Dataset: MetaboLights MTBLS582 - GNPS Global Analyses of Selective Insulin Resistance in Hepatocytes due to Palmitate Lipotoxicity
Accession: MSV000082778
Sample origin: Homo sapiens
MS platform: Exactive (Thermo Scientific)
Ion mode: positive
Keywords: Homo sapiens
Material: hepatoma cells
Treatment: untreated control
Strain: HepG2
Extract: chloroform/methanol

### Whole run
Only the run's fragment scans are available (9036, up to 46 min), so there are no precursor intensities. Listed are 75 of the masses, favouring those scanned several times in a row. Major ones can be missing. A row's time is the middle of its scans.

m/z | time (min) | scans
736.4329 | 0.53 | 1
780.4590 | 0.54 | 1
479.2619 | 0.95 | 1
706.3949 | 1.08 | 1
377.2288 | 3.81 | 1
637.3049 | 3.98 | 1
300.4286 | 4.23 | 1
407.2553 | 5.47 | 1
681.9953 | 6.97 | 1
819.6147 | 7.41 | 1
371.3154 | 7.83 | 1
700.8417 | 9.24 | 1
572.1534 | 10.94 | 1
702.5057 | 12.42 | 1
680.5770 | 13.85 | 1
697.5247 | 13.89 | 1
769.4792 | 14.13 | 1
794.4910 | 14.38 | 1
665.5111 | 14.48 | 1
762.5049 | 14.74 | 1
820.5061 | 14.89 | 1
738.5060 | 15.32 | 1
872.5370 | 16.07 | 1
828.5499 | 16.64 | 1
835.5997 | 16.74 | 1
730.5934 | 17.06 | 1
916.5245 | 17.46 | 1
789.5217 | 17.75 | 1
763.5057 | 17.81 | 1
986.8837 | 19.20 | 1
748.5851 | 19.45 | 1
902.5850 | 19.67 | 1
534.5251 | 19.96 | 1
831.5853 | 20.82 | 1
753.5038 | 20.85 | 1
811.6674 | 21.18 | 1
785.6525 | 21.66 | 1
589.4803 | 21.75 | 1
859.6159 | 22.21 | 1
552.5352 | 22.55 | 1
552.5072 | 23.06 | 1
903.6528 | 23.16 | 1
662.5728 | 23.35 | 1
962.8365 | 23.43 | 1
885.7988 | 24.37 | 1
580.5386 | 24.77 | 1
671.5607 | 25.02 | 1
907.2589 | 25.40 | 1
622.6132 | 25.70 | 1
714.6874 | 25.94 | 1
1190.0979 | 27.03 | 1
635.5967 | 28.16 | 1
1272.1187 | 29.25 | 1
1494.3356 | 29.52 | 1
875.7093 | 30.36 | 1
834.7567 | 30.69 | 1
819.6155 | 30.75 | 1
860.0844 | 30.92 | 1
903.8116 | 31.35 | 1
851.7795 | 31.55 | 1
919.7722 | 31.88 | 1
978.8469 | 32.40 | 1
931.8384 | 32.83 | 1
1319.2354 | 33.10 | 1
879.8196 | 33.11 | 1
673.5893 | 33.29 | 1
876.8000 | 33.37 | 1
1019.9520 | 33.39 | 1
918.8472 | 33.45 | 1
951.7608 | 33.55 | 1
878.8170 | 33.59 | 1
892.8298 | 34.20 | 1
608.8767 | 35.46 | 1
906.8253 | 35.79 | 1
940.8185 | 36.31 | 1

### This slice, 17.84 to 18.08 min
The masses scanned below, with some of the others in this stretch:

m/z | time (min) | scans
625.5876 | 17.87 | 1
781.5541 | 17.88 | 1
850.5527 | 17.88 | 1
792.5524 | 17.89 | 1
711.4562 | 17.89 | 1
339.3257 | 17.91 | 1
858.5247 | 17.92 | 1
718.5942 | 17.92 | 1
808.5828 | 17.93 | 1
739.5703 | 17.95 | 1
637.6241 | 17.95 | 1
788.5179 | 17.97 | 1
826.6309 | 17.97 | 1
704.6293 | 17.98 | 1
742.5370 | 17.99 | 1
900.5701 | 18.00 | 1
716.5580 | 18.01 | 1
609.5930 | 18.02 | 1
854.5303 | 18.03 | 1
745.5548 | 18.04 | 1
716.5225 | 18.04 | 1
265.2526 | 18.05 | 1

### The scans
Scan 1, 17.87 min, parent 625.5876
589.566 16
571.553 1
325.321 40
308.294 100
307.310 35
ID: Best ion formula, uncertain: C38H77N2O4+. This ion alone may not settle the call.

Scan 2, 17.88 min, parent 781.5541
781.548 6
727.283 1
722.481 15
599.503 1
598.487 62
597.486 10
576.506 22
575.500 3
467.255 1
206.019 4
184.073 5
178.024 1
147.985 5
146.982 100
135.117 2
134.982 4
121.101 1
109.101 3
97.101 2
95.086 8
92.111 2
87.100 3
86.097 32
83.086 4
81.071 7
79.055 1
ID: Lipid PC 34:2 (C42H80NO8P, [M+Na]+); chains and positions are not fixed. The selected precursor is its M+1 isotope peak.

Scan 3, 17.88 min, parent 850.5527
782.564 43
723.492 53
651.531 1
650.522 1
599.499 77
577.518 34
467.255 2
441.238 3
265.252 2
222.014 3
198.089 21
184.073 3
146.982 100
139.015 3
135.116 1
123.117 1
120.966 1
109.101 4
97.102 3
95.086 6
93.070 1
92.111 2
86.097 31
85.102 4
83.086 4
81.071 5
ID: Low-mass fragments fit 95.086 C7H11+, 86.097 C5H12N+, 81.071 C6H9+.

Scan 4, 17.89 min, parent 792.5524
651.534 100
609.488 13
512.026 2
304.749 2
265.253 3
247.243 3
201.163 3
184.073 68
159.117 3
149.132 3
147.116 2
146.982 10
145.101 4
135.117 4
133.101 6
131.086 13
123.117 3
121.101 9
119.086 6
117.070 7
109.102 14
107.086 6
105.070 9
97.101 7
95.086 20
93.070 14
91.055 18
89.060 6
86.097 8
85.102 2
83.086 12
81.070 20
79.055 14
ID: The ion is C45H79NO8P+.
Peak assignments:
- m/z 79.055 C6H7+
- m/z 81.070 C6H9+
- m/z 83.086 C6H11+
- m/z 86.097 C5H12N+
- m/z 91.055 C7H7+
- m/z 93.070 C7H9+
- m/z 95.086 C7H11+
- m/z 97.101 C7H13+
- m/z 105.070 C8H9+
- m/z 107.086 C8H11+
- m/z 109.102 C8H13+
- m/z 117.070 C9H9+
- m/z 119.086 C9H11+
- m/z 121.101 C9H13+
- m/z 131.086 C10H11+
- m/z 133.101 C10H13+
- m/z 184.073 C5H15NO4P+

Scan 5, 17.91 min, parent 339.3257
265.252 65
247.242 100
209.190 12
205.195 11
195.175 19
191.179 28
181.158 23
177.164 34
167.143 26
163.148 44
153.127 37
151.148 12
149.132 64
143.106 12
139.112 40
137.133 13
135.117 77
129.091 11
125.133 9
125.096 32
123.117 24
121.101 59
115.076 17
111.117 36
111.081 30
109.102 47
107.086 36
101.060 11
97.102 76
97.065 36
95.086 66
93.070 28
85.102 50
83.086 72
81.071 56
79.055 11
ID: The ion is C22H43O2+.
Peak assignments:
- m/z 79.055 C6H7+
- m/z 81.071 C6H9+
- m/z 83.086 C6H11+
- m/z 85.102 C6H13+
- m/z 93.070 C7H9+
- m/z 95.086 C7H11+
- m/z 97.065 C6H9O+
- m/z 97.102 C7H13+
- m/z 101.060 C5H9O2+
- m/z 107.086 C8H11+
- m/z 109.102 C8H13+
- m/z 111.081 C7H11O+
- m/z 111.117 C8H15+
- m/z 115.076 C6H11O2+
- m/z 121.101 C9H13+
- m/z 123.117 C9H15+
- m/z 125.096 C8H13O+
- m/z 125.133 C9H17+
- m/z 129.091 C7H13O2+
- m/z 135.117 C10H15+
- m/z 137.133 C10H17+
- m/z 139.112 C9H15O+
- m/z 143.106 C8H15O2+
- m/z 149.132 C11H17+
- m/z 151.148 C11H19+
- m/z 153.127 C10H17O+
- m/z 163.148 C12H19+
- m/z 167.143 C11H19O+
- m/z 177.164 C13H21+
- m/z 181.158 C12H21O+
- m/z 195.175 C13H23O+

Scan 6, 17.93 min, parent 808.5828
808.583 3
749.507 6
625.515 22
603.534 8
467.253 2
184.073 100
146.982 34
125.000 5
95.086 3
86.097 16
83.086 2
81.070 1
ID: A weak lead: PC 38:5, C46H82NO8P, [M+H]+. This ion alone may not settle the call.
Peak assignments:
- m/z 86.097 C5H12N+
- m/z 125.000 C2H6O4P+
- m/z 184.073 C5H15NO4P+
- m/z 808.583 C46H83NO8P+ (precursor)

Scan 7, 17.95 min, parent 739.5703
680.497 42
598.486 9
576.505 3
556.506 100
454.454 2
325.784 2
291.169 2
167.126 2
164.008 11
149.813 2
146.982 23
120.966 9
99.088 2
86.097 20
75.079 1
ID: The ion is C40H81N2NaO6P+.

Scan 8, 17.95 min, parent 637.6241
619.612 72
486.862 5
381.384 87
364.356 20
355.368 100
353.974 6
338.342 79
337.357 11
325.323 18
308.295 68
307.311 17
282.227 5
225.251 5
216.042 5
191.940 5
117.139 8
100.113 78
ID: Ion C40H81N2O3+, likely [M+H]+ of C40H80N2O3; structure open.

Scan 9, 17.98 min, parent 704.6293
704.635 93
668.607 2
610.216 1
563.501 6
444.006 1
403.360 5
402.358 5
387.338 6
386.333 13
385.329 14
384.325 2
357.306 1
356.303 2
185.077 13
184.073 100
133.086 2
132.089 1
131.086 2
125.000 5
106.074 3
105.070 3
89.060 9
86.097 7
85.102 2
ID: Low-mass fragments fit 89.060 C4H9O2+, 86.097 C5H12N+.

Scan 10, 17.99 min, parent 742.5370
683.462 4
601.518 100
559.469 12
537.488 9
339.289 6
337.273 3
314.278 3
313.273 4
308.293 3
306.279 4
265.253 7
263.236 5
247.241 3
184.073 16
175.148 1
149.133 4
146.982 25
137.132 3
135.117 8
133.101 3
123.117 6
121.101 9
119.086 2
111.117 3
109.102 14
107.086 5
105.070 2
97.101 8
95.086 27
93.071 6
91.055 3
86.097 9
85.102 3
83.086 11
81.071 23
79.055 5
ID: The ion is C41H77NO8P+.

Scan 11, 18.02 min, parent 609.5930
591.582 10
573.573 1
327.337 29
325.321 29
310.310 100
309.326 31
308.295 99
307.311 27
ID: The ion is C38H77N2O3+.

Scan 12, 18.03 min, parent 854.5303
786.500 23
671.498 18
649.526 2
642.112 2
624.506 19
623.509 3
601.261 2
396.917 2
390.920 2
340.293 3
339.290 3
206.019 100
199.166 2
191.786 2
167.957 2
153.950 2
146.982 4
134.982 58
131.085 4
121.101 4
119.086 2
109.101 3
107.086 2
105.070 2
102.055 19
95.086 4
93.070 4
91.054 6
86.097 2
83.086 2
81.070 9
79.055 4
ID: Low-mass fragments fit 102.055 C4H8NO2+, 91.054 C7H7+, 81.070 C6H9+.

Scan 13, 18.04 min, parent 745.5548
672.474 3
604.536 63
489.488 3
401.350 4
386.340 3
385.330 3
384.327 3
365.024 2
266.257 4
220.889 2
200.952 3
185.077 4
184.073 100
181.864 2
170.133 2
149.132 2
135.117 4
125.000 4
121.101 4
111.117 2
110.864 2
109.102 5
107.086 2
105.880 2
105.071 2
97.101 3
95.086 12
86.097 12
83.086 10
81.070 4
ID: Neutral losses: C2H8NO4P to 604.536. Low-mass fragments fit 109.102 C8H13+, 95.086 C7H11+, 86.097 C5H12N+, 83.086 C6H11+.

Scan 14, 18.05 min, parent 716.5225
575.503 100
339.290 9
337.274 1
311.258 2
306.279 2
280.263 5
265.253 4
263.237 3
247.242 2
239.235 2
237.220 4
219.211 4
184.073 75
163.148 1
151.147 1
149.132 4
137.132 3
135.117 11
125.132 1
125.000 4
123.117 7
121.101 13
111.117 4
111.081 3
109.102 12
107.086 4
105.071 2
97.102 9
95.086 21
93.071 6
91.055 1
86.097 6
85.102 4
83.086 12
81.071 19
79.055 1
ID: The ion is C39H75NO8P+.
Peak assignments:
- m/z 81.071 C6H9+
- m/z 83.086 C6H11+
- m/z 86.097 C5H12N+
- m/z 93.071 C7H9+
- m/z 95.086 C7H11+
- m/z 97.102 C7H13+
- m/z 107.086 C8H11+
- m/z 109.102 C8H13+
- m/z 111.117 C8H15+
- m/z 121.101 C9H13+
- m/z 123.117 C9H15+
- m/z 125.000 C2H6O4P+
- m/z 135.117 C10H15+
- m/z 149.132 C11H17+
- m/z 184.073 C5H15NO4P+
- m/z 339.290 C21H39O3+

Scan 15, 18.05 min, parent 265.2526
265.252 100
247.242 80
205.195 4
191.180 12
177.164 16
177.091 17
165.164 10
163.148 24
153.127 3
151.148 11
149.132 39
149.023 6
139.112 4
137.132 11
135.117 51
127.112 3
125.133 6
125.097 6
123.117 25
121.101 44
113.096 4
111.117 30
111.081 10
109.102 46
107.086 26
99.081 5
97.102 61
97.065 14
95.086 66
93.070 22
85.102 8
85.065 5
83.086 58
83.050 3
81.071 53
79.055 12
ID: The ion is C18H33O+. Possibly formed in the source.
Peak assignments:
- m/z 79.055 C6H7+
- m/z 81.071 C6H9+
- m/z 83.086 C6H11+
- m/z 85.065 C5H9O+
- m/z 85.102 C6H13+
- m/z 93.070 C7H9+
- m/z 95.086 C7H11+
- m/z 97.065 C6H9O+
- m/z 97.102 C7H13+
- m/z 99.081 C6H11O+
- m/z 107.086 C8H11+
- m/z 109.102 C8H13+
- m/z 111.081 C7H11O+
- m/z 111.117 C8H15+
- m/z 113.096 C7H13O+
- m/z 121.101 C9H13+
- m/z 123.117 C9H15+
- m/z 125.097 C8H13O+
- m/z 125.133 C9H17+
- m/z 135.117 C10H15+
- m/z 137.132 C10H17+
- m/z 139.112 C9H15O+
- m/z 149.132 C11H17+
- m/z 151.148 C11H19+
- m/z 163.148 C12H19+
- m/z 165.164 C12H21+
- m/z 177.164 C13H21+
- m/z 191.180 C14H23+
- m/z 205.195 C15H25+
- m/z 265.252 C18H33O+ (precursor)

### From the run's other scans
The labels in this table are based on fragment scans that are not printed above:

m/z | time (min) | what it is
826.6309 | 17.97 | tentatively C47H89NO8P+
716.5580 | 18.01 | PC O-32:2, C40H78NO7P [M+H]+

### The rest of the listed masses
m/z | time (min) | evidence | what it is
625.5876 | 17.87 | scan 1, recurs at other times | tentatively C38H77N2O4+ (perhaps background, or a peak's tail)
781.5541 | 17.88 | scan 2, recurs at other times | perhaps an isotope peak of C42H80NNaO8P+ (perhaps background, or a peak's tail)
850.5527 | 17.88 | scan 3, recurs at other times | unlabelled (perhaps background, or a peak's tail)
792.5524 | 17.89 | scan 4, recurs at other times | C45H79NO8P+ (perhaps background, or a peak's tail)
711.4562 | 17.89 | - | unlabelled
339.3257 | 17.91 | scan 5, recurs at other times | C22H43O2+ (perhaps background, or a peak's tail)
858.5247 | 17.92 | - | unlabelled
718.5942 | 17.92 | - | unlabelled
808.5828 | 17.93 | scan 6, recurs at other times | tentatively PC 38:5, C46H82NO8P [M+H]+ (perhaps background, or a peak's tail)
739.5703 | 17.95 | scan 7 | probably C40H81N2NaO6P+
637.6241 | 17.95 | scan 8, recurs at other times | probably C40H80N2O3 [M+H]+ (perhaps background, or a peak's tail)
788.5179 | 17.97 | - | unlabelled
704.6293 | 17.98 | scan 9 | unlabelled
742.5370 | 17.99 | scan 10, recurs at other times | probably C41H77NO8P+ (perhaps background, or a peak's tail)
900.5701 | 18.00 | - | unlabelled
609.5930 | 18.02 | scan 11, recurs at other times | probably C38H77N2O3+ (perhaps background, or a peak's tail)
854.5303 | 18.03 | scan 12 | unlabelled
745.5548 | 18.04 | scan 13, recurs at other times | unlabelled (perhaps background, or a peak's tail)
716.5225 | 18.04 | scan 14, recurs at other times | C39H75NO8P+ (perhaps background, or a peak's tail)
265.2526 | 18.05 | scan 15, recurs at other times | C18H33O+ (perhaps background, or a peak's tail)